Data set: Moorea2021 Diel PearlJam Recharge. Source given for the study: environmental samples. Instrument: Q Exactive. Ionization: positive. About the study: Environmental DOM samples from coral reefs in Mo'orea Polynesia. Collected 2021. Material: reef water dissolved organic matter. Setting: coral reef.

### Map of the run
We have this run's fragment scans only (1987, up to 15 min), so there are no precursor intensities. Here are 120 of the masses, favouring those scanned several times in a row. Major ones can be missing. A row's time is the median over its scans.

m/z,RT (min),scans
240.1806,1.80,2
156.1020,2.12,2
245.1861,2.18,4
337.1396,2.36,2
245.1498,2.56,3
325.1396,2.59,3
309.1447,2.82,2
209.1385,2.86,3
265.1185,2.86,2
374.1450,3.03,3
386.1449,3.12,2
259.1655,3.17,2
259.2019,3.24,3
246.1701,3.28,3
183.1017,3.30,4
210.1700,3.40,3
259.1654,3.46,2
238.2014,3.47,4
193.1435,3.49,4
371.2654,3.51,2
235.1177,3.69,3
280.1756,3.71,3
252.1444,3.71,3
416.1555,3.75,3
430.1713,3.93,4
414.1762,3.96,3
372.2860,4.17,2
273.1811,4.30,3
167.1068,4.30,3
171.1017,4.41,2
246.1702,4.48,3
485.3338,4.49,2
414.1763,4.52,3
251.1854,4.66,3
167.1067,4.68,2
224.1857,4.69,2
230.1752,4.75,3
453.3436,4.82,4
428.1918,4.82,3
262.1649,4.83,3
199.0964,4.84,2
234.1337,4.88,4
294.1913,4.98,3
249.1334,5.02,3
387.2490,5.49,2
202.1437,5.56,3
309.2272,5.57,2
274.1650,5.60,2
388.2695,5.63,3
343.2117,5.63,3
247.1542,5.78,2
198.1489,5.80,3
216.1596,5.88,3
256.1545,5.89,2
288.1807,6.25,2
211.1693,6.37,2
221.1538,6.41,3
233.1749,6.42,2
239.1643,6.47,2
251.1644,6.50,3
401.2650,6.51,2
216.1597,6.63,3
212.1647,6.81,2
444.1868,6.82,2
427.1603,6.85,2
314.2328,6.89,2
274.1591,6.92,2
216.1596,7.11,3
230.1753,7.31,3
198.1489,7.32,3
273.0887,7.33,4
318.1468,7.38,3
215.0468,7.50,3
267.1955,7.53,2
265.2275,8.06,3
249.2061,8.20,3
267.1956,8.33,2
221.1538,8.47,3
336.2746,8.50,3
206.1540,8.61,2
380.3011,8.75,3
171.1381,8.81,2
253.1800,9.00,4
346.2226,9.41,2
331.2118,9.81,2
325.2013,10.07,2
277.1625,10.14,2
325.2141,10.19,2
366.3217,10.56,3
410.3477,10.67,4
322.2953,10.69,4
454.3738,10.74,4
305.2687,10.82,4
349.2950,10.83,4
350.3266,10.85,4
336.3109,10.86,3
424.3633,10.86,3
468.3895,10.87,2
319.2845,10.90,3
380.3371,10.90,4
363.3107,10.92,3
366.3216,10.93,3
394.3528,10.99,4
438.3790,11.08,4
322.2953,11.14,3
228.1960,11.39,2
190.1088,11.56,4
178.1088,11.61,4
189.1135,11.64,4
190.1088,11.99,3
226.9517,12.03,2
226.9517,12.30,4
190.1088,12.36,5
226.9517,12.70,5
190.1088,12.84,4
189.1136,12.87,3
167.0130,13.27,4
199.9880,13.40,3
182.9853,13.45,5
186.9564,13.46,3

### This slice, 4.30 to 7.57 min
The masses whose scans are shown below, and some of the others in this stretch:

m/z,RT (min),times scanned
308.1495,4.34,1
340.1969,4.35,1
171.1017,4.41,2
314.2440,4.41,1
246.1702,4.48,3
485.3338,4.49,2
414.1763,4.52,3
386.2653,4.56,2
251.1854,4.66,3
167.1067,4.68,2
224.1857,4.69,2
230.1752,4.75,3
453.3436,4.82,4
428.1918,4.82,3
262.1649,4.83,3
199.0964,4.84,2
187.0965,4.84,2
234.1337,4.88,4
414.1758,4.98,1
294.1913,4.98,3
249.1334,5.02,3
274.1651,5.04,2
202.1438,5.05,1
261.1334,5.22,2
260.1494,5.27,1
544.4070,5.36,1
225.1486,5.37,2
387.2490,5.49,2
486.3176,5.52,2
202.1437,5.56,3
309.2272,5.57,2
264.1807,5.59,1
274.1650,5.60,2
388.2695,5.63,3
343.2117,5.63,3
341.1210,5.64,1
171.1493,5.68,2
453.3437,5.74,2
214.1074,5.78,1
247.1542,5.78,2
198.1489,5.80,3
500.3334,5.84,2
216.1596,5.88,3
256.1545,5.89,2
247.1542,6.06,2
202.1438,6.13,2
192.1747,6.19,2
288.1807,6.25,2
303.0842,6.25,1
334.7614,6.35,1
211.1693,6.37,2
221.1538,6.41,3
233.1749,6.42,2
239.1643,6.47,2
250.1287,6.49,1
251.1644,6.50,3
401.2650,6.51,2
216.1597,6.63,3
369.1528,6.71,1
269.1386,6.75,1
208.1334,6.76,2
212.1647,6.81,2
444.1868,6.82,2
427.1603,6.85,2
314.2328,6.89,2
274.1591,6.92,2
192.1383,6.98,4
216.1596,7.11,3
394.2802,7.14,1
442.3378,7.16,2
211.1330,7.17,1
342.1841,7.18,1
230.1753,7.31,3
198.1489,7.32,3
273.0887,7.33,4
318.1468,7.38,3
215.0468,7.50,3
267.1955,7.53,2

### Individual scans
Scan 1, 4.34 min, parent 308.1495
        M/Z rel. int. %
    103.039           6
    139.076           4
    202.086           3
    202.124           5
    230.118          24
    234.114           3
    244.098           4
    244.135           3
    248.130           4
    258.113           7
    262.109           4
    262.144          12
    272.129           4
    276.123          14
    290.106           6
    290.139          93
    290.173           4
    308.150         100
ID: Likely formula C16H21NO5 ([M+H]+, ion C16H22NO5+). Confidence 0.94.
Peak assignments: 308.150: C16H22NO5+ precursor; 290.139: C16H20NO4+ (loss of H2O); 276.123: C15H18NO4+ (loss of CH4O); 262.144: C15H20NO3+ (loss of CH2O2); 258.113: C15H16NO3+; 244.098: C14H14NO3+; 230.118: C14H16NO2+ (loss of C2H6O3); 202.124: C13H16NO+; 139.076: C8H11O2+; 103.039: C4H7O3+

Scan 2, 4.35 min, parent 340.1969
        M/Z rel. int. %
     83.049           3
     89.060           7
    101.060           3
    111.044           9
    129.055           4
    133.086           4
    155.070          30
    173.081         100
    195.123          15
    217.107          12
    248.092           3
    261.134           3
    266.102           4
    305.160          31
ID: Tentatively O=C(O)CCCCC(=O)OCCOCCOCCOCCO or a related isomer (C14H26O8, [M+NH4]+). Confidence 0.52.
Peak assignments: 305.160: C14H25O7+ (loss of H2O + NH3); 195.123: C8H19O5+; 173.081: C8H13O4+; 155.070: C8H11O3+; 133.086: C6H13O3+; 111.044: C6H7O2+; 89.060: C4H9O2+
Candidates for C14H26O8 [M+NH4]+, with the chance of each: O=C(O)CCCCC(=O)OCCOCCOCCOCCO, p=0.27; bis[2-(2-hydroxyethoxy)ethyl] hexanedioate, O=C(CCCCC(=O)OCCOCCO)OCCOCCO, p=0.06; other, p=0.67

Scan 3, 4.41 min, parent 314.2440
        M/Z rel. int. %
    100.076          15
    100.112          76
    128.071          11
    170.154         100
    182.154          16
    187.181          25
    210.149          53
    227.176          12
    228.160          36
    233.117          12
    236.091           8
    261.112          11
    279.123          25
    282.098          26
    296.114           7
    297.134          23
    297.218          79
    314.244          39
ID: Likely formula C16H31N3O3 ([M+H]+, ion C16H32N3O3+). Confidence 0.91. Likely class: Fatty Acyls.
Peak assignments: 314.244: C16H32N3O3+ precursor; 297.218: C16H29N2O3+ (loss of NH3); 228.160: C12H22NO3+ (loss of C4H10N2); 227.176: C12H23N2O2+ (loss of C4H9NO); 210.149: C12H20NO2+; 187.181: C10H23N2O+; 182.154: C11H20NO+; 170.154: C10H20NO+; 128.071: C6H10NO2+; 100.112: C6H14N+; 100.076: C5H10NO+

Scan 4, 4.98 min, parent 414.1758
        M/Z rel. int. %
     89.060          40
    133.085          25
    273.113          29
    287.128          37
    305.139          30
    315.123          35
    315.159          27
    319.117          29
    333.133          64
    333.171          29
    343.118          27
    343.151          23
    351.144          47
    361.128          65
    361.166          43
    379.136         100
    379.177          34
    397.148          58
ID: Likely formula C19H24O9 ([M+NH4]+, ion C19H28NO9+). Confidence 0.97.
Peak assignments: 361.128: C19H21O7+ (loss of 2 H2O + NH3); 351.144: C18H23O7+ (loss of CH5NO2); 343.118: C19H19O6+; 333.133: C18H21O6+; 319.117: C17H19O6+; 315.123: C18H19O5+; 305.139: C17H21O5+; 287.128: C17H19O4+; 273.113: C16H17O4+; 133.085: C6H13O3+; 89.060: C4H9O2+

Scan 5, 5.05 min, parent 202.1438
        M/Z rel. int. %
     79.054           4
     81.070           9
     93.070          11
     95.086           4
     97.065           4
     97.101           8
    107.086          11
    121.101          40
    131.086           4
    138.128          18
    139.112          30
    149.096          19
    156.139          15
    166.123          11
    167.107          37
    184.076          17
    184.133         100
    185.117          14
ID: [M+H]+ of C10H19NO3; best candidate, uncertain: 10-amino-10-oxodecanoic acid, NC(=O)CCCCCCCCC(=O)O. Confidence 0.62. Likely class: Fatty Acyls.
Peak assignments: 185.117: C10H17O3+ (loss of NH3); 184.133: C10H18NO2+ (loss of H2O); 167.107: C10H15O2+ (loss of H2O + NH3); 166.123: C10H16NO+ (loss of 2 H2O); 156.139: C9H18NO+ (loss of CH2O2); 149.096: C10H13O+ (loss of 2 H2O + NH3); 139.112: C9H15O+ (loss of CH5NO2); 138.128: C9H16N+ (loss of CH2O2 + H2O); 121.101: C9H13+; 107.086: C8H11+; 97.101: C7H13+; 97.065: C6H9O+; 95.086: C7H11+; 93.070: C7H9+; 81.070: C6H9+
Candidates for C10H19NO3 [M+H]+, with the chance of each: 10-amino-10-oxodecanoic acid, NC(=O)CCCCCCCCC(=O)O, p=0.62; 8-amino-3,6-dimethyl-8-oxooctanoic acid, CC(CCC(C)CC(=O)O)CC(N)=O, p=0.08; other, p=0.30

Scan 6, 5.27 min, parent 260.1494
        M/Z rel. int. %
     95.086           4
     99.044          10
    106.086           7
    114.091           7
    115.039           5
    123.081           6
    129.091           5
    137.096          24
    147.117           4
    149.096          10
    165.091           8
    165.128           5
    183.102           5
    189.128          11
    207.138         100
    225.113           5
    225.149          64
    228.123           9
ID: Composition C12H22NO5+; not identified further. A better scan would help confirm this. Much of the strong signal is not assigned to this ion.

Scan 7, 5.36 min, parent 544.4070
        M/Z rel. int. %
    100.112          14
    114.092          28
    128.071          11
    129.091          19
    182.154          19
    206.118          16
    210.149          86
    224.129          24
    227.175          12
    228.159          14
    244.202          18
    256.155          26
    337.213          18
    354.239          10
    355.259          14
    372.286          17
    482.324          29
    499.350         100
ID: Mass differences fit C2H7N to 499.350. Low-mass fragments fit 129.091 C7H13O2+, 128.071 C6H10NO2+, 114.092 C6H12NO+, 100.112 C6H14N+. Formula: undetermined. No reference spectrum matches.

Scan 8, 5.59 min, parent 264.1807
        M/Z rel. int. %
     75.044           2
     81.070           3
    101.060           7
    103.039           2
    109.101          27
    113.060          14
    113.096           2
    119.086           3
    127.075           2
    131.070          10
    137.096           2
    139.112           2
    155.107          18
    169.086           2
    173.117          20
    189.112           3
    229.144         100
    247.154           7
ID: A weak lead: MG 9:1;O, C12H22O5, [M+NH4]+. Confidence 0.54.
Peak assignments: 247.154: C12H23O5+ (loss of NH3); 229.144: C12H21O4+ (loss of H2O + NH3); 173.117: C9H17O3+ (loss of C3H9NO2); 155.107: C9H15O2+; 131.070: C6H11O3+; 113.060: C6H9O2+; 109.101: C8H13+; 101.060: C5H9O2+

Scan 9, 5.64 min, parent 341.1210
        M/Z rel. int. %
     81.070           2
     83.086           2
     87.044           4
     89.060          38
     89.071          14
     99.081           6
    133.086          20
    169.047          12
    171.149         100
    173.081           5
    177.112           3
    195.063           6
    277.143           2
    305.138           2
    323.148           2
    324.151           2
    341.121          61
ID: Composition C14H22NaO8+; not identified further. A better scan would help confirm this.

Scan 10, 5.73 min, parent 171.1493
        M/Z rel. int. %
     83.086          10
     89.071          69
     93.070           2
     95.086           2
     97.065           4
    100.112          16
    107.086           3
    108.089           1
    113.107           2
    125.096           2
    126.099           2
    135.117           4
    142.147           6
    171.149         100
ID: Likely formula C9H18N2O ([M+H]+, ion C9H19N2O+). Confidence 0.90.
Peak assignments: 171.149: C9H19N2O+ precursor; 107.086: C8H11+; 100.112: C6H14N+ (loss of C3H5NO); 97.065: C6H9O+ (loss of C3H10N2); 89.071: C3H9N2O+ (loss of C6H10); 83.086: C6H11+ (loss of C3H8N2O)
Candidates for C9H18N2O [M+H]+, with the chance of each: 2-amino-N-cyclohexylpropanamide, CC(N)C(=O)NC1CCCCC1, p=0.08; 2-(methylamino)-N-(1-methylcyclopentyl)acetamide, CNCC(=O)NC1(C)CCCC1, p=0.04; 1-Cyclohexyl-3-ethylurea, CCNC(=O)NC1CCCCC1, p=0.04; other, p=0.84

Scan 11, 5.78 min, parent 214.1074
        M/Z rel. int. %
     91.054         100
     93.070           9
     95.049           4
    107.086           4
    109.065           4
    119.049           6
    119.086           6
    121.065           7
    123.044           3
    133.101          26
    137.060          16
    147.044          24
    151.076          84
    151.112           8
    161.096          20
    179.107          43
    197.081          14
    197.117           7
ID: Likely formula C10H12O4 ([M+NH4]+, ion C10H16NO4+). Confidence 0.88.
Peak assignments: 197.081: C10H13O4+ (loss of NH3); 151.076: C9H11O2+ (loss of CH5NO2); 147.044: C9H7O2+; 137.060: C8H9O2+ (loss of C2H7NO2); 121.065: C8H9O+ (loss of C2H7NO3); 119.086: C9H11+ (loss of CH5NO4); 119.049: C8H7O+; 93.070: C7H9+; 91.054: C7H7+

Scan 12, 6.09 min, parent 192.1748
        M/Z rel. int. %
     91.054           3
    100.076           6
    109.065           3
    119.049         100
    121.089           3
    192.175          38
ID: Ion formula probably C13H22N+.

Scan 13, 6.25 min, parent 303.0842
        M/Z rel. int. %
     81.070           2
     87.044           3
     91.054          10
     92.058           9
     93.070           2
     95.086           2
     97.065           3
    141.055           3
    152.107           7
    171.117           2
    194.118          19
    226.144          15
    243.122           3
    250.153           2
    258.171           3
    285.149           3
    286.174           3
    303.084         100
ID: Ion formula probably C14H16NaO6+. A better scan would help confirm this.

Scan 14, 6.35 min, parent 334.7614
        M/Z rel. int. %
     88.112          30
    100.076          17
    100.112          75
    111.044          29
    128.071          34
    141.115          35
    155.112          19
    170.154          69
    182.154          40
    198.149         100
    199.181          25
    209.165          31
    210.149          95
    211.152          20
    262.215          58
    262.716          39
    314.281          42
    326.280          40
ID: Low-mass fragments fit 128.071 C6H10NO2+, 111.044 C6H7O2+, 100.112 C6H14N+, 100.076 C5H10NO+, 88.112 C5H14N+. Formula: undetermined. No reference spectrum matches.

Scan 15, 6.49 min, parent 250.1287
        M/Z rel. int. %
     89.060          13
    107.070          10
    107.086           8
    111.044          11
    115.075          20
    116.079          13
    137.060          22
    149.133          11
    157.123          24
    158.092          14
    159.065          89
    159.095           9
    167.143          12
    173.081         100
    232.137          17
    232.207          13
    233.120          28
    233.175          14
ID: Likely formula C10H16O6 ([M+NH4]+, ion C10H20NO6+). Confidence 0.90.
Peak assignments: 173.081: C8H13O4+ (loss of C2H7NO2); 159.065: C7H11O4+ (loss of C3H9NO2); 157.123: C9H17O2+ (loss of CH3NO4); 137.060: C8H9O2+; 115.075: C6H11O2+; 111.044: C6H7O2+; 107.086: C8H11+; 107.070: C4H11O3+; 89.060: C4H9O2+
Candidates for C10H16O6 [M+NH4]+, with the chance of each: 1,3-diacetyloxypropan-2-yl propanoate, CCC(=O)OC(COC(C)=O)COC(C)=O, p=0.08; Glycerol 1-propanoate diacetate, CCC(=O)OCC(COC(C)=O)OC(C)=O, p=0.07; other, p=0.85

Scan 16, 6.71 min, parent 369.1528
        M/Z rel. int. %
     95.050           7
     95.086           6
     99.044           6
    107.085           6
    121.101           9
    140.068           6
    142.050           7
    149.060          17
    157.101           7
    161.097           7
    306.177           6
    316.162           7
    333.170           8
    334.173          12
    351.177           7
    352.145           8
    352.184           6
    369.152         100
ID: Likely formula C16H26O8 ([M+Na]+, ion C16H26NaO8+). This ion alone may not settle the call. Confidence 0.84.
Peak assignments: 369.152: C16H26NaO8+ precursor; 161.097: C11H13O+; 157.101: C12H13+; 149.060: C9H9O2+; 121.101: C9H13+; 107.085: C8H11+; 99.044: C5H7O2+; 95.086: C7H11+; 95.050: C6H7O+

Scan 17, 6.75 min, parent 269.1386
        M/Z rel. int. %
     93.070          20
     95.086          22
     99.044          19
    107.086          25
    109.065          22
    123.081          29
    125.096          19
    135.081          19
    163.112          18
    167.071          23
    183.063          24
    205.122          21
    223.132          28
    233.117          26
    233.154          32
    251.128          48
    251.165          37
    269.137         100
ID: Mass differences fit H2O to 251.128, 2 H2O to 233.117, CH2O2 to 223.132, C6H10O4 to 123.081. Low-mass fragments fit 167.071 C9H11O3+, 163.112 C11H15O+, 135.081 C9H11O+, 125.096 C8H13O+, 123.081 C8H11O+, 109.065 C7H9O+, 107.086 C8H11+, 99.044 C5H7O2+, 95.086 C7H11+, 93.070 C7H9+. Formula: undetermined. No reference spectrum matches.

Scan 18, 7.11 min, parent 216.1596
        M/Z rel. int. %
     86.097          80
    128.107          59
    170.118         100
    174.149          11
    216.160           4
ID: Best structure, with high confidence: Ethyl 3-(N-butylacetamido)propionate, CCCCN(CCC(=O)OCC)C(C)=O (C11H21NO3, [M+H]+). Confidence 0.96. Likely class: Carboxylic acids and derivatives.
Peak assignments: 216.160: C11H22NO3+ precursor; 174.149: C9H20NO2+ (loss of C2H2O); 170.118: C9H16NO2+ (loss of C2H6O); 128.107: C7H14NO+ (piece *CN(CCCC)C(C)=O); 86.097: C5H12N+
Candidates for C11H21NO3 [M+H]+, with the chance of each: Ethyl 3-(N-butylacetamido)propionate, CCCCN(CCC(=O)OCC)C(C)=O, p=0.96; other, p=0.04

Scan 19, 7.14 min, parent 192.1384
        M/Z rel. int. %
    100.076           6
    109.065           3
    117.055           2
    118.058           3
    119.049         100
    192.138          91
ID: Composition C12H18NO+; not identified further. Confidence 1.00. Likely class: Benzene and substituted derivatives.
Peak assignments: 192.138: C12H18NO+ precursor; 119.049: C8H7O+ (loss of C4H11N); 100.076: C5H10NO+ (loss of C7H8)

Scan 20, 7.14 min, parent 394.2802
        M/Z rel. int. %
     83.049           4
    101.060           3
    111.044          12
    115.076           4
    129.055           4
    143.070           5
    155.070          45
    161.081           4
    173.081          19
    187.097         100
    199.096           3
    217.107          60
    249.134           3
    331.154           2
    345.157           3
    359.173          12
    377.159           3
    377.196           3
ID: Ion formula probably C19H40NO7+. This ion alone may not settle the call. Confidence 0.59.
Peak assignments: 187.097: C9H15O4+; 173.081: C8H13O4+; 161.081: C7H13O4+; 155.070: C8H11O3+; 143.070: C7H11O3+; 129.055: C6H9O3+; 111.044: C6H7O2+; 83.049: C5H7O+

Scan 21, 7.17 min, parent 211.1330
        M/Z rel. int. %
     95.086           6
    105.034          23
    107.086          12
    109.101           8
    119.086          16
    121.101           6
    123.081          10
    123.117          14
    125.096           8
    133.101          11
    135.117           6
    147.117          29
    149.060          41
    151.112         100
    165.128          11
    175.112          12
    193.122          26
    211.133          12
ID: Likely formula C12H18O3 ([M+H]+, ion C12H19O3+). Confidence 0.84.
Peak assignments: 211.133: C12H19O3+ precursor; 193.122: C12H17O2+ (loss of H2O); 175.112: C12H15O+ (loss of 2 H2O); 165.128: C11H17O+ (loss of CH2O2); 151.112: C10H15O+ (loss of C2H4O2); 149.060: C9H9O2+; 147.117: C11H15+ (loss of CH2O2 + H2O); 135.117: C10H15+ (loss of C2H4O3); 133.101: C10H13+ (loss of C2H6O3); 125.096: C8H13O+ (loss of C4H6O2); 123.117: C9H15+ (loss of C3H4O3); 123.081: C8H11O+ (loss of C4H8O2); 121.101: C9H13+ (loss of C3H6O3); 119.086: C9H11+ (loss of C3H8O3); 109.101: C8H13+; 107.086: C8H11+; 105.034: C7H5O+; 95.086: C7H11+

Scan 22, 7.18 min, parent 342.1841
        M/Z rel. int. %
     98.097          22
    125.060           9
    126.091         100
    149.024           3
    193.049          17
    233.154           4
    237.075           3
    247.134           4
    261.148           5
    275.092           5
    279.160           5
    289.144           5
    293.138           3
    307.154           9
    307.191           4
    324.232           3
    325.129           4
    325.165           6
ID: Low-mass fragments fit 126.091 C7H12NO+, 125.060 C7H9O2+, 98.097 C6H12N+. Formula: undetermined. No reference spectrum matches.

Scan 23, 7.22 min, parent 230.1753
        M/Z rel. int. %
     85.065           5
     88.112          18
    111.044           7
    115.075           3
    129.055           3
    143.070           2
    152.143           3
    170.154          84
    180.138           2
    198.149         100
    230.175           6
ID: Likely formula C12H23NO3 ([M+H]+, ion C12H24NO3+). Confidence 1.00. Likely class: Fatty Acyls.
Peak assignments: 230.175: C12H24NO3+ precursor; 198.149: C11H20NO2+ (loss of CH4O); 170.154: C10H20NO+ (loss of C2H4O2); 111.044: C6H7O2+; 88.112: C5H14N+; 85.065: C5H9O+

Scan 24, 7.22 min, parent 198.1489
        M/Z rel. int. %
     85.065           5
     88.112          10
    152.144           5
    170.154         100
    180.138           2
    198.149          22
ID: Composition C11H20NO2+; not identified further. Possibly formed in the source. Confidence 1.00.
Peak assignments: 198.149: C11H20NO2+ precursor; 170.154: C10H20NO+ (loss of CO); 152.144: C10H18N+ (loss of CH2O2); 88.112: C5H14N+; 85.065: C5H9O+

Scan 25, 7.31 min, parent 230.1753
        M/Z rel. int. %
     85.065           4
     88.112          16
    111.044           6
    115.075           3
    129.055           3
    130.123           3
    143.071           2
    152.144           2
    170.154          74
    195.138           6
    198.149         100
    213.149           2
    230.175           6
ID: Composition C12H24NO3+; not identified further. Confidence 1.00. Likely class: Fatty Acyls.
Peak assignments: 230.175: C12H24NO3+ precursor; 198.149: C11H20NO2+ (loss of CH4O); 195.138: C12H19O2+ (loss of H2O + NH3); 170.154: C10H20NO+ (loss of C2H4O2); 111.044: C6H7O2+; 88.112: C5H14N+; 85.065: C5H9O+

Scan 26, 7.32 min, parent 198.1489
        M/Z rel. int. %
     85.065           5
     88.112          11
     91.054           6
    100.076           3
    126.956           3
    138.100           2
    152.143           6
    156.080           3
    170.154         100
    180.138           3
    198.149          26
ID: Composition C11H20NO2+; not identified further. Possibly formed in the source. Confidence 1.00.
Peak assignments: 198.149: C11H20NO2+ precursor; 170.154: C10H20NO+ (loss of CO); 152.143: C10H18N+ (loss of CH2O2); 91.054: C7H7+; 88.112: C5H14N+; 85.065: C5H9O+

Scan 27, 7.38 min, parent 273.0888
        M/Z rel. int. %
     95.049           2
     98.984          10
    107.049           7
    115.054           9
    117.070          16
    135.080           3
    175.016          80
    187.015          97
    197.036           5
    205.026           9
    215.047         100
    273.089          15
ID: Composition C14H18KO3+; not identified further. This ion alone may not settle the call. Confidence 0.90.
Peak assignments: 273.089: C14H18KO3+ precursor; 215.047: C11H12KO2+ (loss of C3H6O); 205.026: C9H10KO3+ (loss of C5H8); 197.036: C11H10KO+ (loss of C3H8O2); 187.015: C9H8KO2+ (loss of C5H10O); 175.016: C8H8KO2+ (loss of C6H10O); 117.070: C9H9+; 115.054: C9H7+; 107.049: C7H7O+; 98.984: C2H4KO2+

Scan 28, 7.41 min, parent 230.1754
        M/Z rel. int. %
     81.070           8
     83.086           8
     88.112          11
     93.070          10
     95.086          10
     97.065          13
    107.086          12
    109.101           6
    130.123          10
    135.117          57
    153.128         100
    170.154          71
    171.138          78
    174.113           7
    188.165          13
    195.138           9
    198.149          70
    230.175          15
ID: Composition C12H24NO3+; not identified further. Confidence 1.00.
Peak assignments: 230.175: C12H24NO3+ precursor; 198.149: C11H20NO2+ (loss of CH4O); 195.138: C12H19O2+ (loss of H2O + NH3); 188.165: C10H22NO2+ (loss of C2H2O); 174.113: C8H16NO3+ (loss of C4H8); 171.138: C10H19O2+ (loss of C2H5NO); 170.154: C10H20NO+ (loss of C2H4O2); 153.128: C10H17O+ (loss of C2H7NO2); 135.117: C10H15+; 130.123: C7H16NO+; 109.101: C8H13+; 107.086: C8H11+; 97.065: C6H9O+; 95.086: C7H11+; 93.070: C7H9+; 88.112: C5H14N+; 83.086: C6H11+; 81.070: C6H9+

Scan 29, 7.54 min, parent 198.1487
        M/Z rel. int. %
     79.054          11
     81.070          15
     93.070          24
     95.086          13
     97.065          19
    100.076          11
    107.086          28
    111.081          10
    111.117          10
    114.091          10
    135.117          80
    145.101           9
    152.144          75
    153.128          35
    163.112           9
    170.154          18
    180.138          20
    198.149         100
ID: Composition C11H20NO2+; not identified further. Confidence 1.00.
Peak assignments: 198.149: C11H20NO2+ precursor; 180.138: C11H18NO+ (loss of H2O); 170.154: C10H20NO+ (loss of CO); 163.112: C11H15O+ (loss of H2O + NH3); 153.128: C10H17O+ (loss of CH3NO); 152.144: C10H18N+ (loss of CH2O2); 145.101: C11H13+ (loss of 2 H2O + NH3); 135.117: C10H15+ (loss of CH5NO2); 114.091: C6H12NO+ (loss of C5H8O); 111.117: C8H15+ (loss of C3H5NO2); 111.081: C7H11O+ (loss of C4H9NO); 107.086: C8H11+ (loss of C3H9NO2); 100.076: C5H10NO+ (loss of C6H10O); 97.065: C6H9O+; 95.086: C7H11+; 93.070: C7H9+; 81.070: C6H9+; 79.054: C6H7+

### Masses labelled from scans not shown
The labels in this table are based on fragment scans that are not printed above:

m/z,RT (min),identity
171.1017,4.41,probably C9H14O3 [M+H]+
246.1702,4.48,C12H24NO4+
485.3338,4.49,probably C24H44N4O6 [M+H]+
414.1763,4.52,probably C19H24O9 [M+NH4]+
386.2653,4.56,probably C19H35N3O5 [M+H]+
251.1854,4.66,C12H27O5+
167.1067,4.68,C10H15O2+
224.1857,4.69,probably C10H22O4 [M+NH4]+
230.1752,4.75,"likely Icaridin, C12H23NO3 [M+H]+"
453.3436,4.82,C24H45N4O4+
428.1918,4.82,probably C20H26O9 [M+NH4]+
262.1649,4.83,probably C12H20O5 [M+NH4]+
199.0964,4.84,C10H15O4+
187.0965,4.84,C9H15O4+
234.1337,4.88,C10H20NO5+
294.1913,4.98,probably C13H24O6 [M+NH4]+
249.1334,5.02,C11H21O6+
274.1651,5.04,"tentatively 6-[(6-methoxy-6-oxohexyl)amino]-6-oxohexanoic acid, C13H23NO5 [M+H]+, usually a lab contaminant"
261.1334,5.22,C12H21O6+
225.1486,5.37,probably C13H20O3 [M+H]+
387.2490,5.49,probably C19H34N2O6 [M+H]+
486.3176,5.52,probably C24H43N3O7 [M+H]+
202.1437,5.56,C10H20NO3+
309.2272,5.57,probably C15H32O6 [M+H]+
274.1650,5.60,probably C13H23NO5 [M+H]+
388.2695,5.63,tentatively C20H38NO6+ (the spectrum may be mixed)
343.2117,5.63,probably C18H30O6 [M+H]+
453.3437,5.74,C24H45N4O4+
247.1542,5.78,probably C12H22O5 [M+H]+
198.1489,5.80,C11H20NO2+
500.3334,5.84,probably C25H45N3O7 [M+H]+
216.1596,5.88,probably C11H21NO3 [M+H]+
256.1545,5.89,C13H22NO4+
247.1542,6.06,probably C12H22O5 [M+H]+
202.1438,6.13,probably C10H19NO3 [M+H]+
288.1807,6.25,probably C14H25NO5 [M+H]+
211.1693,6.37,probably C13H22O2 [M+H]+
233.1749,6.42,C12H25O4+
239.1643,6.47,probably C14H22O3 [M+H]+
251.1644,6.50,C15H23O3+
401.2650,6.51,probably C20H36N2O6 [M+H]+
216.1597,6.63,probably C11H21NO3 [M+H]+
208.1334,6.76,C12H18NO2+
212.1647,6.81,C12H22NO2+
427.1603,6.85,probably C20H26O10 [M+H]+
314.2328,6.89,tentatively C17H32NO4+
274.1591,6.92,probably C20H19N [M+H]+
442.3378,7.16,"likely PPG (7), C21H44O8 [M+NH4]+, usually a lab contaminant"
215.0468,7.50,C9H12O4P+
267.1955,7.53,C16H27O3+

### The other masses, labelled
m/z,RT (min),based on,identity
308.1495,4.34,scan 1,probably C16H21NO5 [M+H]+
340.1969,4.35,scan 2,"tentatively O=C(O)CCCCC(=O)OCCOCCOCCOCCO or an isomer, C14H26O8 [M+NH4]+, usually a lab contaminant"
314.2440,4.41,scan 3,probably C16H31N3O3 [M+H]+
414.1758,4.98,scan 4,probably C19H24O9 [M+NH4]+
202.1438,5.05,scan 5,"tentatively 10-amino-10-oxodecanoic acid, C10H19NO3 [M+H]+"
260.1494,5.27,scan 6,probably C12H22NO5+ (the spectrum may be mixed)
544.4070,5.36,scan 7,no label
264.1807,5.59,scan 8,"tentatively MG 9:1;O, C12H22O5 [M+NH4]+"
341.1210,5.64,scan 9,probably C14H22NaO8+
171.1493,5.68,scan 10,probably C9H18N2O [M+H]+
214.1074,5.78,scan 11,probably C10H12O4 [M+NH4]+
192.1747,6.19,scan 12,tentatively C13H22N+
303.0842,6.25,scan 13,tentatively C14H16NaO6+
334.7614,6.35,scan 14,no label
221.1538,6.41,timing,probably [M+H-H2O]+ of the molecule that gives 239.1643 (C14H22O3)
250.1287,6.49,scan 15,probably C10H16O6 [M+NH4]+
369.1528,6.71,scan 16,probably C16H26O8 [M+Na]+
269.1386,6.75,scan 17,no label
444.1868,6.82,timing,probably [M+NH4]+ of the molecule that gives 427.1603 (C20H26O10)
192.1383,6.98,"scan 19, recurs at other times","C12H18NO+ (perhaps background, or a peak's tail)"
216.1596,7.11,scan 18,"Ethyl 3-(N-butylacetamido)propionate, C11H21NO3 [M+H]+"
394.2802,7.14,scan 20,tentatively C19H40NO7+
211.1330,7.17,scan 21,probably C12H18O3 [M+H]+
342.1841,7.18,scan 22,no label
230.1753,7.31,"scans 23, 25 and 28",probably C12H23NO3 [M+H]+
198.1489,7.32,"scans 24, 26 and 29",C11H20NO2+
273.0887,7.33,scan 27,probably C14H18KO3+
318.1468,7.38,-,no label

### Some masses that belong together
- At 6.47 min, 2 masses probably come from one molecule, C14H22O3: 239.1643 [M+H]+ and 221.1538 [M+H-H2O]+.
- At 6.85 min, 2 masses probably come from one molecule, C20H26O10: 427.1603 [M+H]+ and 444.1868 [M+NH4]+.